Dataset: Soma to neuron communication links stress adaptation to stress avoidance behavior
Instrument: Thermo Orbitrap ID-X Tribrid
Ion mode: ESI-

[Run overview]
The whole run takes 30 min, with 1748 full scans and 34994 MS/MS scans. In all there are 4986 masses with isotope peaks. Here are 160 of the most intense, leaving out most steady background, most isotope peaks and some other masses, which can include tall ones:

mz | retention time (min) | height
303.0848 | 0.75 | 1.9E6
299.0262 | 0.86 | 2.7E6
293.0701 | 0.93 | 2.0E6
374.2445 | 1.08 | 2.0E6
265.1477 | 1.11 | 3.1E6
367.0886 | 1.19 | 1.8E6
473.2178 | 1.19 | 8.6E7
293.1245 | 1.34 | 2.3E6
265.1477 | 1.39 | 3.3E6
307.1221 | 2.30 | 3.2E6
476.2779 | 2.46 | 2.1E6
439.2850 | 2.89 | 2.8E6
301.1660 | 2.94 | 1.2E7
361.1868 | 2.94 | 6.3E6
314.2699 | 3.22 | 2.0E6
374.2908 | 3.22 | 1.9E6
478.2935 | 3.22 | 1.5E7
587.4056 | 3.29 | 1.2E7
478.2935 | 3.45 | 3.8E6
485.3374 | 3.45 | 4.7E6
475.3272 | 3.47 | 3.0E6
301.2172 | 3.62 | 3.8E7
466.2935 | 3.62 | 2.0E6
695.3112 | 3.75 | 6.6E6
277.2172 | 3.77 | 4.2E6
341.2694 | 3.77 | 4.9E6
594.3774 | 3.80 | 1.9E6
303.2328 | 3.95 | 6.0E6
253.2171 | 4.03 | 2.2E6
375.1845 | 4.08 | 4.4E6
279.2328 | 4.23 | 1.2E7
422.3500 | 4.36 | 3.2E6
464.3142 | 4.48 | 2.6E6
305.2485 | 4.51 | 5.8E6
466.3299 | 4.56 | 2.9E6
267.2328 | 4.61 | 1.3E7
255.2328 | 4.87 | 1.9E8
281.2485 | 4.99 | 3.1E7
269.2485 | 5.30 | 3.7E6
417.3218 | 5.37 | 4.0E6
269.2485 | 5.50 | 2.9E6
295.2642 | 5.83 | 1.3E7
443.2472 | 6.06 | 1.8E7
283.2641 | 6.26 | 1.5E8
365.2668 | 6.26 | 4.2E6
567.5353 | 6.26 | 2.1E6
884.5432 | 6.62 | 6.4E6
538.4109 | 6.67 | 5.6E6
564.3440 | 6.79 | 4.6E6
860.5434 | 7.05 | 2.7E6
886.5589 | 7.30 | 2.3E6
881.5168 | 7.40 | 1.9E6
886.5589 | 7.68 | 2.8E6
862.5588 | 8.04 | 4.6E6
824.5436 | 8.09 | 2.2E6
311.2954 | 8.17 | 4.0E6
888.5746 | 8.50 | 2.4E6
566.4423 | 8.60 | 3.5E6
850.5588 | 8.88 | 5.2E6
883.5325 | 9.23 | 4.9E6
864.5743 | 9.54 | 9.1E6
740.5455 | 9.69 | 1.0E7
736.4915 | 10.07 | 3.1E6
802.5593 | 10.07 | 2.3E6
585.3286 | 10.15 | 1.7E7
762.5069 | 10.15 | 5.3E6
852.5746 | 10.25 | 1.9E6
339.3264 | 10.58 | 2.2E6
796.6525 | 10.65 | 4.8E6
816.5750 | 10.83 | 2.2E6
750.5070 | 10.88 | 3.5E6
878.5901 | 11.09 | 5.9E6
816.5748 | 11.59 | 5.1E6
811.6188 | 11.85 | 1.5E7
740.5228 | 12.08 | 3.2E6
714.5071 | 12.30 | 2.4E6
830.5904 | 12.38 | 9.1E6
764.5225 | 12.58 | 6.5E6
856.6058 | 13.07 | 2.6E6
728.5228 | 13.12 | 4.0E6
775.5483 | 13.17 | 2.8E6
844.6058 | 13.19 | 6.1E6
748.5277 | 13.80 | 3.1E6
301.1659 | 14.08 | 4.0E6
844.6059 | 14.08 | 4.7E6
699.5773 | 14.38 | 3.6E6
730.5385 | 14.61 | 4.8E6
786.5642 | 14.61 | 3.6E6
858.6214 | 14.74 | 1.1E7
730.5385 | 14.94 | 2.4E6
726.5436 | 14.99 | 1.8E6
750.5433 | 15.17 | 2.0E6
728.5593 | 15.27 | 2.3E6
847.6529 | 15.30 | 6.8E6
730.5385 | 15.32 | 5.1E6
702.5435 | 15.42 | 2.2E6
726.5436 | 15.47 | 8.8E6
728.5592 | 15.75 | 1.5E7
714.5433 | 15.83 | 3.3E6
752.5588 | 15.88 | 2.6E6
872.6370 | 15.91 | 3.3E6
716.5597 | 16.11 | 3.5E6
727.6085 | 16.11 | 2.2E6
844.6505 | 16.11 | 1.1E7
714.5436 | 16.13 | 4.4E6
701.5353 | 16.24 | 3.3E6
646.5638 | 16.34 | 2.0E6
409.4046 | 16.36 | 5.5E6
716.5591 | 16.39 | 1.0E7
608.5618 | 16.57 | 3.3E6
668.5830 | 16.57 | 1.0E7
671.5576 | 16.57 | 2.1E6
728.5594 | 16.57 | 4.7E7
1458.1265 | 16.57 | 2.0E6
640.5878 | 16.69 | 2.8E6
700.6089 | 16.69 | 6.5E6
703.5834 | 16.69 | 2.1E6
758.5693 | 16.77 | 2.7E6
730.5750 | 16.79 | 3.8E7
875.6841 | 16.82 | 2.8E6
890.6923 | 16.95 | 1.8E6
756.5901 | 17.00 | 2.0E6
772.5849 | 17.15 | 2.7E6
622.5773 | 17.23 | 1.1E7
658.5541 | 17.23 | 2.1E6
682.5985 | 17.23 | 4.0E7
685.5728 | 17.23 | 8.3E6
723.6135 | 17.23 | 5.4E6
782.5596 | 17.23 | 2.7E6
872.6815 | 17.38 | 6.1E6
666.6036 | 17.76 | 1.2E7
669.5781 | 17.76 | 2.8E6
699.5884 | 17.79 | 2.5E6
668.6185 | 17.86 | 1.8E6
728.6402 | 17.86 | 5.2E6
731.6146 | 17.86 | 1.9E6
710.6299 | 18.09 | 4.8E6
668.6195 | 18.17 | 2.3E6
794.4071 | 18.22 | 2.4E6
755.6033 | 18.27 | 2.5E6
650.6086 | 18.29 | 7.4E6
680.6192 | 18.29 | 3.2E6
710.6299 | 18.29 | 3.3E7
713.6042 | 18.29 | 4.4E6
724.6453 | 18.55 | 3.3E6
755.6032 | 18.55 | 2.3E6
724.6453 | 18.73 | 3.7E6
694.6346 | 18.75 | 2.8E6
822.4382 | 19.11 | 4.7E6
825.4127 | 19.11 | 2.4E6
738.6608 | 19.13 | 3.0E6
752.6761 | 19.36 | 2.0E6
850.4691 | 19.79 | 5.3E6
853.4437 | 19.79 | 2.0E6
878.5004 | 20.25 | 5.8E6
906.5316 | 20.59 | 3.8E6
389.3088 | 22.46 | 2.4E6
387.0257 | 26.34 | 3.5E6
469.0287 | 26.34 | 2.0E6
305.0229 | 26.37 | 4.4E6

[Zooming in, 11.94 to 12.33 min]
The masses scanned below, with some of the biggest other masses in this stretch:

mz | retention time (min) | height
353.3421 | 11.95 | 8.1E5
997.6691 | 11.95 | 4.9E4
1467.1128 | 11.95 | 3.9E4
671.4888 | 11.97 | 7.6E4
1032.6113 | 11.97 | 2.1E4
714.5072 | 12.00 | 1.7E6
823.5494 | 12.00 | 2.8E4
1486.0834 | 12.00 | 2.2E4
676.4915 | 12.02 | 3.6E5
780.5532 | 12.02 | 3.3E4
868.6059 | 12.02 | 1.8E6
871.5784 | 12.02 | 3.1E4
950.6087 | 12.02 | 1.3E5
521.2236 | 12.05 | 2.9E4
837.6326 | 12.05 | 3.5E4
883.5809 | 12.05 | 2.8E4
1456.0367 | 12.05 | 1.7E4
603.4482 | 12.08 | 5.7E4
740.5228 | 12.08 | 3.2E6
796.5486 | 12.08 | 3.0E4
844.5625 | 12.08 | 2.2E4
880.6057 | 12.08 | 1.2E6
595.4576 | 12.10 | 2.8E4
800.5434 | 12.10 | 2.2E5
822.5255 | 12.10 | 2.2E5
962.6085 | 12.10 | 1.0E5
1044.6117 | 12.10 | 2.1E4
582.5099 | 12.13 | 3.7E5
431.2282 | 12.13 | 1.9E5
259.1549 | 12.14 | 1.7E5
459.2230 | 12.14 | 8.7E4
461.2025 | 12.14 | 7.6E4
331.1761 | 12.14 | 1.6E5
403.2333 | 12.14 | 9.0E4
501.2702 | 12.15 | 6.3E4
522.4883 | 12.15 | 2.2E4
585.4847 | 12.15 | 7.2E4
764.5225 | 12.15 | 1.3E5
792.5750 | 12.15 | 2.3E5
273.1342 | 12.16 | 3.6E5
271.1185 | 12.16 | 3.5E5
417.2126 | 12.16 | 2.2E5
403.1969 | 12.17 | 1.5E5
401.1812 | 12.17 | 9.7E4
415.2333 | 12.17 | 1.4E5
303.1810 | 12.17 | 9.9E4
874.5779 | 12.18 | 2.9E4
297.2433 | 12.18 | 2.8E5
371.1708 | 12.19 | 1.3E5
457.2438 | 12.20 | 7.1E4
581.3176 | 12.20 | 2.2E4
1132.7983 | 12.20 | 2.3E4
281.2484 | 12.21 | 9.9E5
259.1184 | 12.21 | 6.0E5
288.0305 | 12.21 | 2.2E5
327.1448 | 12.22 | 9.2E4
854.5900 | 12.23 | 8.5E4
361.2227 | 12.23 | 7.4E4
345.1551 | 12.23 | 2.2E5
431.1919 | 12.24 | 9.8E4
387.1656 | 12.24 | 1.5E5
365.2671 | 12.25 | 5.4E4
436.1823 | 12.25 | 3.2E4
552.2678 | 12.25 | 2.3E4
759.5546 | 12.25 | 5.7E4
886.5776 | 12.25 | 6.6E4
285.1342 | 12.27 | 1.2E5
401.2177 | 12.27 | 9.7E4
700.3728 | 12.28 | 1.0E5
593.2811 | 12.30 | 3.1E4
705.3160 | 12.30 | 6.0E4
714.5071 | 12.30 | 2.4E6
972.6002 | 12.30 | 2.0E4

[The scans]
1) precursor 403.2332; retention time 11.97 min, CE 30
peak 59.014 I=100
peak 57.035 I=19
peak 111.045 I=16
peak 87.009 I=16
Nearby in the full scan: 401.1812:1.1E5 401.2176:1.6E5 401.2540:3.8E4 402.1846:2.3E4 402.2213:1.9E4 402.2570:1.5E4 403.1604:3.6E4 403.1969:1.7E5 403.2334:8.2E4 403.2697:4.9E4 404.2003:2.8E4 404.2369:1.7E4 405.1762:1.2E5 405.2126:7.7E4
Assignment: Ion formula C20H35O8-; adduct and structure open.
Assigned peaks:
- 57.035: C3H5O-
- 59.014: C2H3O2-
- 87.009: C3H3O3-
- 111.045: C6H7O2-

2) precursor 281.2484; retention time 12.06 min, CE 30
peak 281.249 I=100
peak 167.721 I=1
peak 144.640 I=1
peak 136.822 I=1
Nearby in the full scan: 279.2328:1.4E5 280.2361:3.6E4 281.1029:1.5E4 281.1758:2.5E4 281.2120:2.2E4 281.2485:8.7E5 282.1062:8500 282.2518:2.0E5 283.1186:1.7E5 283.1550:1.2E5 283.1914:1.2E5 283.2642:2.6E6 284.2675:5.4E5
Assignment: Ion formula C18H33O2-; adduct and structure open. This scan alone may not settle the call.

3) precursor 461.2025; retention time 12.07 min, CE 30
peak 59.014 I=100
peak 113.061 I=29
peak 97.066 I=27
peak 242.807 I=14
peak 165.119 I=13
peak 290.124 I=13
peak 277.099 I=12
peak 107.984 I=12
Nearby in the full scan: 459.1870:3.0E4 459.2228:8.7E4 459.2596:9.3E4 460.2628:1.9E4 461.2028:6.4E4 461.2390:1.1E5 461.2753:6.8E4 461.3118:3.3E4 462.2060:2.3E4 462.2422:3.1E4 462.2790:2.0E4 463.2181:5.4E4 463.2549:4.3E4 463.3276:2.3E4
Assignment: Ion formula probably C21H33O11-. The spectrum may be mixed.
Assigned peaks:
- 59.014: C2H3O2-
- 97.066: C6H9O-
- 113.061: C6H9O2-

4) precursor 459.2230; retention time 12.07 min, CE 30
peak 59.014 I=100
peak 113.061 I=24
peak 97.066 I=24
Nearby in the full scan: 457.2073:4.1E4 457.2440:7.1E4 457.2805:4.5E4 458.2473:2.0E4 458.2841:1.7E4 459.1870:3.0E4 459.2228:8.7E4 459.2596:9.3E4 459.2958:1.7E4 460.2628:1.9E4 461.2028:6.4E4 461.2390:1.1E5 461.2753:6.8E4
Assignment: Ion formula C22H35O10-; adduct and structure open.
Assigned peaks:
- 59.014: C2H3O2-
- 97.066: C6H9O-
- 113.061: C6H9O2-

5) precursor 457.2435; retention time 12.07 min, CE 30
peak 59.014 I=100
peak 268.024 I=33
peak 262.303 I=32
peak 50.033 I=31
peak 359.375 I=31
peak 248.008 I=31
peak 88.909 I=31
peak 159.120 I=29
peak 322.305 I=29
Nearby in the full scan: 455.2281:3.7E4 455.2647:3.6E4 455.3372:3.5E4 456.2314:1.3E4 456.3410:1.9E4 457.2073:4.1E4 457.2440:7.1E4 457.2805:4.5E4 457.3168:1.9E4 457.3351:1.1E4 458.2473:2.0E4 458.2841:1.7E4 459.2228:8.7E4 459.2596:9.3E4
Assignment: Ion formula probably C23H37O9-. This scan alone may not settle the call. Much of the strong signal is not assigned to this ion. The spectrum may be mixed.

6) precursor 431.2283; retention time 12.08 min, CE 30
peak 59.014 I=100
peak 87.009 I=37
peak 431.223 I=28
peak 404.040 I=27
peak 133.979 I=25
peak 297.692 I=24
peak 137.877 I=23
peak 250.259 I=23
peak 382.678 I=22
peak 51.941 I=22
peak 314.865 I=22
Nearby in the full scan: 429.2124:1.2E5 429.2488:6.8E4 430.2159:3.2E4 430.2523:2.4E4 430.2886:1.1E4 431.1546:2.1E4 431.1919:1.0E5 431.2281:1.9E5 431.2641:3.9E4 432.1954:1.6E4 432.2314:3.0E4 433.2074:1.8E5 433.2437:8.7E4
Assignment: Ion formula C21H35O9-; adduct and structure open. This scan alone may not settle the call. Much of the strong signal is not assigned to this ion.

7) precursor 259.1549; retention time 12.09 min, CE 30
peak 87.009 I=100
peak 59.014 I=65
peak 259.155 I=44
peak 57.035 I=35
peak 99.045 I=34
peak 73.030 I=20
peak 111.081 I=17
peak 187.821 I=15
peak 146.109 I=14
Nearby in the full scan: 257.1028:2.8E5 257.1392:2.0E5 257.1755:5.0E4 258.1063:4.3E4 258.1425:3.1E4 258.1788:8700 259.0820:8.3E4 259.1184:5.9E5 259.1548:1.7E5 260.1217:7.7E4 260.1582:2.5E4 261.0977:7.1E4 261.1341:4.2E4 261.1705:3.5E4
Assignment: Ion formula C13H23O5-; adduct and structure open.
Assigned peaks:
- 57.035: C3H5O-
- 59.014: C2H3O2-
- 73.030: C3H5O2-
- 87.009: C3H3O3-
- 99.045: C5H7O2-
- 111.081: C7H11O-
- 146.109: C11H14-•
- 259.155: C13H23O5- (precursor)

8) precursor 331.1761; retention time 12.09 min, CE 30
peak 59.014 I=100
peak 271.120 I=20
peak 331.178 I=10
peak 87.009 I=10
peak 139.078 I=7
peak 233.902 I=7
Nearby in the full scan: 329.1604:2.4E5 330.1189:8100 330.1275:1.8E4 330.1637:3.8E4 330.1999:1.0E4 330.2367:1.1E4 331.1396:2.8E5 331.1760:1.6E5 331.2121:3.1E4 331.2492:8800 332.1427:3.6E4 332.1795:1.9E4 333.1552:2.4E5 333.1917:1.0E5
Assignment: Ion formula C16H27O7-; adduct and structure open.
Assigned peaks:
- 59.014: C2H3O2-
- 87.009: C3H3O3-
- 331.178: C16H27O7- (precursor)

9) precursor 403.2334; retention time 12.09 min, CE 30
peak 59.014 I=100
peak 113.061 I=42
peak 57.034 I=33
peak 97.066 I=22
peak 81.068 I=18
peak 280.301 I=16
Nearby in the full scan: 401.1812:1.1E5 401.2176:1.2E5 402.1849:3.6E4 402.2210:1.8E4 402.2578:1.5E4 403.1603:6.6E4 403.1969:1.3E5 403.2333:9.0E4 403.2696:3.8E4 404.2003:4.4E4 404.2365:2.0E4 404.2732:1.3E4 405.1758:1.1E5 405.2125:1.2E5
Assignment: Ion formula C20H35O8-; adduct and structure open.
Assigned peaks:
- 57.034: C3H5O-
- 59.014: C2H3O2-
- 97.066: C6H9O-
- 113.061: C6H9O2-

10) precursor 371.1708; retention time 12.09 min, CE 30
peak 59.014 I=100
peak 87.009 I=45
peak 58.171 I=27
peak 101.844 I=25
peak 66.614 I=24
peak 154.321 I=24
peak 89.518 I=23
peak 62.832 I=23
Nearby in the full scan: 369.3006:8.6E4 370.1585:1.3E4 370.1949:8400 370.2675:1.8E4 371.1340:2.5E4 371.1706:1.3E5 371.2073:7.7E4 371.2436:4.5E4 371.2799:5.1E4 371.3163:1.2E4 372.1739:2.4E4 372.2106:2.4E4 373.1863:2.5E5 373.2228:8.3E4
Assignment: Ion formula C18H27O8-; adduct and structure open. The spectrum may be mixed.

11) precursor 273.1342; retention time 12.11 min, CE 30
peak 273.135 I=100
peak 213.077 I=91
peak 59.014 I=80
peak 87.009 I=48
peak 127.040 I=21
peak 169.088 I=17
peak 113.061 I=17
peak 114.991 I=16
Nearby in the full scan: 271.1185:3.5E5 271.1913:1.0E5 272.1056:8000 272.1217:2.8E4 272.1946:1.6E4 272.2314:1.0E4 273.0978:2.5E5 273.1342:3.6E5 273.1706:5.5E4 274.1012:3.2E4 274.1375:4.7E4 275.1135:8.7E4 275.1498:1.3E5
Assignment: Ion formula C13H21O6-; adduct and structure open.
Assigned peaks:
- 59.014: C2H3O2-
- 87.009: C3H3O3-
- 113.061: C6H9O2-
- 127.040: C6H7O3-
- 213.077: C10H13O5- loss of C3H8O
- 273.135: C13H21O6- (precursor)

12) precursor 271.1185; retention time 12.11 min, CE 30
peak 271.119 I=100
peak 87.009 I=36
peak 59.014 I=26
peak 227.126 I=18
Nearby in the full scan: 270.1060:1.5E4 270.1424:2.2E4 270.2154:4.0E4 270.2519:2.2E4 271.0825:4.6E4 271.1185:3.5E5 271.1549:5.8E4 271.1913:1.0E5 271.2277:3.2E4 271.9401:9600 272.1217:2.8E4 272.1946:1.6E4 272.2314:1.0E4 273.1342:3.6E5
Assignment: Ion formula C13H19O6-; adduct and structure open.
Assigned peaks:
- 59.014: C2H3O2-
- 87.009: C3H3O3-
- 271.119: C13H19O6- (precursor)

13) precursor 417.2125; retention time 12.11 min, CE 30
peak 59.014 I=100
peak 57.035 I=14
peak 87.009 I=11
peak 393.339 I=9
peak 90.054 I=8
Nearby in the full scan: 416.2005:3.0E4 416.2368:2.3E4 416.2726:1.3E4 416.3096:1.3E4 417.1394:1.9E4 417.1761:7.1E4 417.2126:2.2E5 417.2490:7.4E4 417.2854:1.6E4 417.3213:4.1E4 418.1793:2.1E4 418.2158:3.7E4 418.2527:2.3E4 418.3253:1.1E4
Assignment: Ion formula C20H33O9-; adduct and structure open.
Assigned peaks:
- 57.035: C3H5O-
- 59.014: C2H3O2-
- 87.009: C3H3O3-

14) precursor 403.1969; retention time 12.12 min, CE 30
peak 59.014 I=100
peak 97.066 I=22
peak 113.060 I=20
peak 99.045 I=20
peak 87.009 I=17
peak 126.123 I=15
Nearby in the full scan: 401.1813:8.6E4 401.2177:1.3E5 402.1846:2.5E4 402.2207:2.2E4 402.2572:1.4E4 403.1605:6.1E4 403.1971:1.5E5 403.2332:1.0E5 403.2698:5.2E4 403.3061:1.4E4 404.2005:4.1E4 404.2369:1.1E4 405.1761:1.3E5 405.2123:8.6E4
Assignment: Ion formula C19H31O9-; adduct and structure open.
Assigned peaks:
- 59.014: C2H3O2-
- 87.009: C3H3O3-
- 97.066: C6H9O-
- 99.045: C5H7O2-
- 113.060: C6H9O2-

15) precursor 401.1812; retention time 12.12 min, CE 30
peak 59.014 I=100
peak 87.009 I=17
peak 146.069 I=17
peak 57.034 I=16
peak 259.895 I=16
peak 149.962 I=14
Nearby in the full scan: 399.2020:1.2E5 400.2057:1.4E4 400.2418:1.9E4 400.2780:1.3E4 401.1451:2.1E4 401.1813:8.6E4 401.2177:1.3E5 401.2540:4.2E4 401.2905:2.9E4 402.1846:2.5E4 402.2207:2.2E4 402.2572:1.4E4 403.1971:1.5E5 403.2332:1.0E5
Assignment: Ion formula C19H29O9-; adduct and structure open.
Assigned peaks:
- 57.034: C3H5O-
- 59.014: C2H3O2-
- 87.009: C3H3O3-

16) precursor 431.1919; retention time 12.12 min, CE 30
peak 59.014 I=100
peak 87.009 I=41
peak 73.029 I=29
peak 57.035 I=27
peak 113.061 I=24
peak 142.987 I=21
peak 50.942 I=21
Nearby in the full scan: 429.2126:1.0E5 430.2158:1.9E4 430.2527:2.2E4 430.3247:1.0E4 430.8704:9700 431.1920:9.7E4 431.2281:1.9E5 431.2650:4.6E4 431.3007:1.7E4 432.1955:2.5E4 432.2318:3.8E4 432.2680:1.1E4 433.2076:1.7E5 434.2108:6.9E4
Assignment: Ion formula C20H31O10-; adduct and structure open.
Assigned peaks:
- 57.035: C3H5O-
- 59.014: C2H3O2-
- 73.029: C3H5O2-
- 87.009: C3H3O3-
- 113.061: C6H9O2-

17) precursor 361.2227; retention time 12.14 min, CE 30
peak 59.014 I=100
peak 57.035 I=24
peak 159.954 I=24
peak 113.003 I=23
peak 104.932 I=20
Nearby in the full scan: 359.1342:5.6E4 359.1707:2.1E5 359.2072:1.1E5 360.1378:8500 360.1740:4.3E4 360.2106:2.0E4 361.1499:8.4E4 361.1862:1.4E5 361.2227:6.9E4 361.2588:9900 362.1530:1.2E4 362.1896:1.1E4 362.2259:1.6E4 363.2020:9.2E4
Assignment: Ion formula C18H33O7-; adduct and structure open.
Assigned peaks:
- 57.035: C3H5O-
- 59.014: C2H3O2-

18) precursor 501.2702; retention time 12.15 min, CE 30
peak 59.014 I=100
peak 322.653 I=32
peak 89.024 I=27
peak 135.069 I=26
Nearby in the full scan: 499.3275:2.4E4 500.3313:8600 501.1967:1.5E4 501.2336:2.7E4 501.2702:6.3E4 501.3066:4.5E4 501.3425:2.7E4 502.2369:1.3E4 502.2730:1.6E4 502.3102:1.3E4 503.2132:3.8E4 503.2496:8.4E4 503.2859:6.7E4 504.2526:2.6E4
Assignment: Ion formula probably C25H41O10-. This ion alone may not settle the call. The spectrum may be mixed.
Assigned peaks:
- 59.014: C2H3O2-
- 89.024: C3H5O3-

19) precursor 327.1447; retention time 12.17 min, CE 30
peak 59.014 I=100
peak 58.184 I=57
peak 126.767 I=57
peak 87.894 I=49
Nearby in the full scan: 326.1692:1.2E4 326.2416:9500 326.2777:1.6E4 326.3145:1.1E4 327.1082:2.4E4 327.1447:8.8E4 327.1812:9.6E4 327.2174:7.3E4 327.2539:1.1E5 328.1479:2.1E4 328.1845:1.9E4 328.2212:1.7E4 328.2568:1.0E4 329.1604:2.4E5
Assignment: Ion formula probably C16H23O7-. This scan alone may not settle the call. The spectrum may be mixed.

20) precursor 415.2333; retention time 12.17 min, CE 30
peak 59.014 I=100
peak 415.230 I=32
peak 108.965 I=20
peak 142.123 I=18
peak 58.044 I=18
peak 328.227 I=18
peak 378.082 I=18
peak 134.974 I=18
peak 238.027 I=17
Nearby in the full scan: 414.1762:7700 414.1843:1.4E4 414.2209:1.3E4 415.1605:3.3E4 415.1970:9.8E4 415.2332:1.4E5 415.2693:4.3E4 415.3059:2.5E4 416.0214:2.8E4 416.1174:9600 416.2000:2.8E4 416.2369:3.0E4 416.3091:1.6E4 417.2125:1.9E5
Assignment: Ion formula C21H35O8-; adduct and structure open. This scan alone may not settle the call. The spectrum may be mixed.

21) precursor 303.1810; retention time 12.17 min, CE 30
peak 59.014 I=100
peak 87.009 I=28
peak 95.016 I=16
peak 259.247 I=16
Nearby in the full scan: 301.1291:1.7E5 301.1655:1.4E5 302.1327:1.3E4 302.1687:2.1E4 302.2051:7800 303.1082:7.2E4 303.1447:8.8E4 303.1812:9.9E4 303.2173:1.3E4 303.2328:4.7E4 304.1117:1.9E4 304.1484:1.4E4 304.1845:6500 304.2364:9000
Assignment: Ion formula probably C15H27O6-. The spectrum may be mixed.
Assigned peaks:
- 59.014: C2H3O2-
- 87.009: C3H3O3-

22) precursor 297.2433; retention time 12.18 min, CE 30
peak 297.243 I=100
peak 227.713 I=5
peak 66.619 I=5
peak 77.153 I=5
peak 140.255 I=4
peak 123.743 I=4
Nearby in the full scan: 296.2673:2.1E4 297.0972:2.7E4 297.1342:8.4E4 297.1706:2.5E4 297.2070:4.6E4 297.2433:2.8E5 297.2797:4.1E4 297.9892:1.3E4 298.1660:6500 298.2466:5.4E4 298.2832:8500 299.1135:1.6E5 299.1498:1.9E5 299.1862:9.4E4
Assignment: Ion formula probably C18H33O3-. This scan alone may not settle the call.

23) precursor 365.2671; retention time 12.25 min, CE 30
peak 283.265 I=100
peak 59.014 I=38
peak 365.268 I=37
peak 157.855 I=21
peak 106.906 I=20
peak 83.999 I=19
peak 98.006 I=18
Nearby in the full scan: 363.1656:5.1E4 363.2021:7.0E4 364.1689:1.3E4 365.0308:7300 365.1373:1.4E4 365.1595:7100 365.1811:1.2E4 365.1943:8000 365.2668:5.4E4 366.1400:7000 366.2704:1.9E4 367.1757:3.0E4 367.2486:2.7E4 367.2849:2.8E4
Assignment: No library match. Formula candidates: C20H36F3O2- 0.09.

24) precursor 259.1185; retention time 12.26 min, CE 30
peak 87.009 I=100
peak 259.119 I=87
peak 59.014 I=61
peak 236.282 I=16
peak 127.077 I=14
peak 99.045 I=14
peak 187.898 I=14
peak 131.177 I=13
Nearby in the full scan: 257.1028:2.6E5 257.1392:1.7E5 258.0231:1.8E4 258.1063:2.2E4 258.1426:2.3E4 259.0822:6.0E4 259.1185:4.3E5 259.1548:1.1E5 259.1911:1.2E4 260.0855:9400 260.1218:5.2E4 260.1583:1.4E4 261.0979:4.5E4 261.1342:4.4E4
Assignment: Ion formula C12H19O6-; adduct and structure open.
Assigned peaks:
- 59.014: C2H3O2-
- 87.009: C3H3O3-
- 99.045: C5H7O2-
- 127.077: C7H11O2-
- 259.119: C12H19O6- (precursor)

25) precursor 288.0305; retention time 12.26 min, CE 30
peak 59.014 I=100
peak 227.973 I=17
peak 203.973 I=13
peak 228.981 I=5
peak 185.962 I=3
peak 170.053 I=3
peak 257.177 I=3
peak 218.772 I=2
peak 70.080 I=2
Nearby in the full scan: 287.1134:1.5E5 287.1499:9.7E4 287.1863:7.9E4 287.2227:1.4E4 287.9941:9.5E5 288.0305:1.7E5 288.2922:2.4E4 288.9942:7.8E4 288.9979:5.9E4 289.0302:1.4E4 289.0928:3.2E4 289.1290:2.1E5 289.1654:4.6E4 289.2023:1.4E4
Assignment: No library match. Formula candidates: C11H12Cl2N3O2- 0.64. The first would be C11H13Cl2N3O2 as [M-H]-. Under C11H12Cl2N3O2-: assigned ions: 227.973 C8H4Cl2N3O-, 203.973 C6H4Cl2N3O-, 59.014 C2H3O2-. The spectrum may be mixed.

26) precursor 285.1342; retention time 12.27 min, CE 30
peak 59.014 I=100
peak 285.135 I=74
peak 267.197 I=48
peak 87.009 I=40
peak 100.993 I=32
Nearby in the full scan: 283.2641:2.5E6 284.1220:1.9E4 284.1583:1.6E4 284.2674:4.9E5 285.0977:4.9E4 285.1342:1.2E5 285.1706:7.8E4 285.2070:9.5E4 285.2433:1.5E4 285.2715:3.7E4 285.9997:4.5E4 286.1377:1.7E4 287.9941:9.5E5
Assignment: Ion formula probably C14H21O6-. The spectrum may be mixed.
Assigned peaks:
- 59.014: C2H3O2-
- 87.009: C3H3O3-
- 285.135: C14H21O6- (precursor)

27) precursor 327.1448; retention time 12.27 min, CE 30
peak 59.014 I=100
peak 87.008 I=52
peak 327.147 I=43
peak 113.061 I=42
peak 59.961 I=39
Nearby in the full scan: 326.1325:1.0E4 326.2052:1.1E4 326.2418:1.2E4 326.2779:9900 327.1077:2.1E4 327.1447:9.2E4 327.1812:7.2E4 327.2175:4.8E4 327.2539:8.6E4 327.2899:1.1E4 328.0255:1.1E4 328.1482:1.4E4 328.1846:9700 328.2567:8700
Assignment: Ion formula probably C16H23O7-. The spectrum may be mixed.
Assigned peaks:
- 59.014: C2H3O2-
- 87.008: C3H3O3-
- 113.061: C6H9O2-
- 327.147: C16H23O7- (precursor)

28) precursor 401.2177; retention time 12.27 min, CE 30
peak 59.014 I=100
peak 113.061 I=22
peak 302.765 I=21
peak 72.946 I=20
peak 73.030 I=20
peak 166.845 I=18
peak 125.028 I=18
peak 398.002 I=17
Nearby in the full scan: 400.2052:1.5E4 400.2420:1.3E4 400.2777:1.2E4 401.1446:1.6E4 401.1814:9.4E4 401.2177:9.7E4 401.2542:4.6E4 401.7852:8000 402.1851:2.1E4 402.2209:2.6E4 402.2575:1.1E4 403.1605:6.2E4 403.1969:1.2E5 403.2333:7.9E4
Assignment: Ion formula C20H33O8-; adduct and structure open.
Assigned peaks:
- 59.014: C2H3O2-
- 73.030: C3H5O2-
- 113.061: C6H9O2-

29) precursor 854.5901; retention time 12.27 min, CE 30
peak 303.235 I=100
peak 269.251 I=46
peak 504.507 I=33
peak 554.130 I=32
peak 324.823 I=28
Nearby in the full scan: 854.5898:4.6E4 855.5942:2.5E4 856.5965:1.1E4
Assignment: Ion formula probably C47H85NO10P-.

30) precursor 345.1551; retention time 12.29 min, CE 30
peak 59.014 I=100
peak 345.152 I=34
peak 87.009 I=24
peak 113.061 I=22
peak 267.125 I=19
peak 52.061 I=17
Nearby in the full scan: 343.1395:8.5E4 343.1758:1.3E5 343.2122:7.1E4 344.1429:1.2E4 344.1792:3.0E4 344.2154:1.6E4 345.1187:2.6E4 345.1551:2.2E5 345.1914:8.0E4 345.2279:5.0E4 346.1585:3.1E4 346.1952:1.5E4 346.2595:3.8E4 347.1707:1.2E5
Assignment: Ion formula C16H25O8-; adduct and structure open.
Assigned peaks:
- 59.014: C2H3O2-
- 87.009: C3H3O3-
- 113.061: C6H9O2-
- 267.125: C14H19O5- loss of C2H6O3
- 345.152: C16H25O8- (precursor)

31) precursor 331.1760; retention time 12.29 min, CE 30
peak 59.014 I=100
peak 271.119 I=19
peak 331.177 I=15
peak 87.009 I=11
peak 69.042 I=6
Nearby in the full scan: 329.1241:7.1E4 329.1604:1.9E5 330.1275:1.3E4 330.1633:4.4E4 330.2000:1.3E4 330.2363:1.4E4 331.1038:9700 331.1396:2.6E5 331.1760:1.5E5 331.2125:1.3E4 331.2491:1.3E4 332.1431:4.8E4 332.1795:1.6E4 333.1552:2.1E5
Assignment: Ion formula C16H27O7-; adduct and structure open.
Assigned peaks:
- 59.014: C2H3O2-
- 87.009: C3H3O3-
- 271.119: C13H19O6- loss of C3H8O
- 331.177: C16H27O7- (precursor)

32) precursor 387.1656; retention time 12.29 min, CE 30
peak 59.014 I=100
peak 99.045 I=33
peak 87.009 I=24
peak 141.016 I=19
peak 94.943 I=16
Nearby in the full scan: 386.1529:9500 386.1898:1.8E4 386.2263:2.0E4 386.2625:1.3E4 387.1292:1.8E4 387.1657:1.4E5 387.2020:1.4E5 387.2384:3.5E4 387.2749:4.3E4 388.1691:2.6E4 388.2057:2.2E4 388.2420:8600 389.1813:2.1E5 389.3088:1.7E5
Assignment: Ion formula C18H27O9-; adduct and structure open.
Assigned peaks:
- 59.014: C2H3O2-
- 87.009: C3H3O3-
- 99.045: C5H7O2-

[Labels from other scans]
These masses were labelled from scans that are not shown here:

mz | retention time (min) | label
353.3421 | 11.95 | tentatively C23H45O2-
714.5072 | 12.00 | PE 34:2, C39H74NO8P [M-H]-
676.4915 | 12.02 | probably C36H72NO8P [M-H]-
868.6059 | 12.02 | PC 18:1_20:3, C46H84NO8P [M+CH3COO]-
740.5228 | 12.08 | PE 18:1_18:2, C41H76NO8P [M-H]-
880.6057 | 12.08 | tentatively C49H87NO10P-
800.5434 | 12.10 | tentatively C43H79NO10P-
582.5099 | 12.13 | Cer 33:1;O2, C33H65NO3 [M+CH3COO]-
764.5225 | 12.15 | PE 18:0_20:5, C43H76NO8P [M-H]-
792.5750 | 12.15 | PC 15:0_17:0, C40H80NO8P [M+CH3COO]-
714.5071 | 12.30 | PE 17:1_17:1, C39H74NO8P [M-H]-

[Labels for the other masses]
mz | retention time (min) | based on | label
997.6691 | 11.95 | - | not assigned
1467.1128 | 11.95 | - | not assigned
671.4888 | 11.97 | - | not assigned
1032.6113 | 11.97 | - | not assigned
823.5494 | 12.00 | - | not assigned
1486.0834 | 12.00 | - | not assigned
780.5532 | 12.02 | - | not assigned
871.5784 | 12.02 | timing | probably [M+NO3]- of the molecule that gives 868.6059 (PC 18:1_20:3)
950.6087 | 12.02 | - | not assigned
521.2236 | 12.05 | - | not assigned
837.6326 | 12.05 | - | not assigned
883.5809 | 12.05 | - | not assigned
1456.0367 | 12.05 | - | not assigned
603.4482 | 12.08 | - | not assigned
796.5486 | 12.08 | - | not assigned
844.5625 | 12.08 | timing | probably [M+Cl]- of the molecule that gives 868.6059 (PC 18:1_20:3)
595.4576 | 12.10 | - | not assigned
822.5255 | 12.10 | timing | probably [M-H+CH3COONa]- of the molecule that gives 740.5228 (PE 18:1_18:2)
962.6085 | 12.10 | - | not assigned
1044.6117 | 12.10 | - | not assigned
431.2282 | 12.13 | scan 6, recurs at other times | probably C21H35O9- (the spectrum may be mixed) (perhaps background, or a peak's tail)
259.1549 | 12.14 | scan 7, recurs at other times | C13H23O5- (perhaps background, or a peak's tail)
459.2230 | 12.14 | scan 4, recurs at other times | C22H35O10- (perhaps background, or a peak's tail)
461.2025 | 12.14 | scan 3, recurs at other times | tentatively C21H33O11- (the spectrum may be mixed) (perhaps background, or a peak's tail)
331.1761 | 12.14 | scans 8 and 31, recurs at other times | C16H27O7- (perhaps background, or a peak's tail)
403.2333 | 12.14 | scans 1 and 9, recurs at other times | C20H35O8- (perhaps background, or a peak's tail)
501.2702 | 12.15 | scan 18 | tentatively C25H41O10- (the spectrum may be mixed)
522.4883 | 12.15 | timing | probably [M-H]- of the molecule that gives 582.5099 (Cer 33:1;O2)
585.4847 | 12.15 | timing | probably [M+NO3]- of the molecule that gives 582.5099 (Cer 33:1;O2)
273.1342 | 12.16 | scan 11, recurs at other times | C13H21O6- (perhaps background, or a peak's tail)
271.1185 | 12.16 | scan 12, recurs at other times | C13H19O6- (perhaps background, or a peak's tail)
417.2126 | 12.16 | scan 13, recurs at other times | C20H33O9- (perhaps background, or a peak's tail)
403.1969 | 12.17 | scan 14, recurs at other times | C19H31O9- (perhaps background, or a peak's tail)
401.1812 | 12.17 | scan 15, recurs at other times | C19H29O9- (perhaps background, or a peak's tail)
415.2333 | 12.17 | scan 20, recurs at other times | probably C21H35O8- (the spectrum may be mixed) (perhaps background, or a peak's tail)
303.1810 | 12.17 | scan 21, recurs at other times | tentatively C15H27O6- (the spectrum may be mixed) (perhaps background, or a peak's tail)
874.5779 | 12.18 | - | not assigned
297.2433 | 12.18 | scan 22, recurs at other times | tentatively C18H33O3- (perhaps background, or a peak's tail)
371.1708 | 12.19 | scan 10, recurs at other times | probably C18H27O8- (the spectrum may be mixed) (perhaps background, or a peak's tail)
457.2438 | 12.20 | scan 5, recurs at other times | tentatively C23H37O9- (the spectrum may be mixed) (perhaps background, or a peak's tail)
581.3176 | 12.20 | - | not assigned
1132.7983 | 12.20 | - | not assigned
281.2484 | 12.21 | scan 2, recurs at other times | probably C18H33O2- (perhaps background, or a peak's tail)
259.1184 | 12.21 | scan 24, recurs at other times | C12H19O6- (perhaps background, or a peak's tail)
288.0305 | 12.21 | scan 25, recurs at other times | not assigned (perhaps background, or a peak's tail)
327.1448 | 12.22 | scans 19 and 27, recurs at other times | tentatively C16H23O7- (the spectrum may be mixed) (perhaps background, or a peak's tail)
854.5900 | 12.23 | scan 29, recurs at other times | tentatively C47H85NO10P- (perhaps background, or a peak's tail)
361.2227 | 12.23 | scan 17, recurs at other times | C18H33O7- (perhaps background, or a peak's tail)
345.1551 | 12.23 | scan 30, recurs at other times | C16H25O8- (perhaps background, or a peak's tail)
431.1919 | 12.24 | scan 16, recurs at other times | C20H31O10- (perhaps background, or a peak's tail)
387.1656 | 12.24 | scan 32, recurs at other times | C18H27O9- (perhaps background, or a peak's tail)
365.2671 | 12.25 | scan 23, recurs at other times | not assigned (perhaps background, or a peak's tail)
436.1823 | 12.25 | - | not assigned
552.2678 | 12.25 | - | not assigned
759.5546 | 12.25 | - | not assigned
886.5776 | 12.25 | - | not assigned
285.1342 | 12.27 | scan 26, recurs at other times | tentatively C14H21O6- (the spectrum may be mixed) (perhaps background, or a peak's tail)
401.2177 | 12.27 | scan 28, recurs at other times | C20H33O8- (perhaps background, or a peak's tail)
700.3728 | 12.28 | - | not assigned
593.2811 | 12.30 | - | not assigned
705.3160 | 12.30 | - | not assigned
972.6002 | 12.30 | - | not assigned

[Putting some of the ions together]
- At 12.02 min, 3 masses probably come from one molecule, PC 18:1_20:3 (C46H84NO8P): 868.6059 [M+CH3COO]-, 844.5625 [M+Cl]- and 871.5784 [M+NO3]-.
- At 12.08 min, 2 masses probably come from one molecule, PE 18:1_18:2 (C41H76NO8P): 740.5228 [M-H]- and 822.5255 [M-H+CH3COONa]-.
- At 12.13 min, 3 masses probably come from one molecule, Cer 33:1;O2 (C33H65NO3): 582.5099 [M+CH3COO]-, 522.4883 [M-H]- and 585.4847 [M+NO3]-.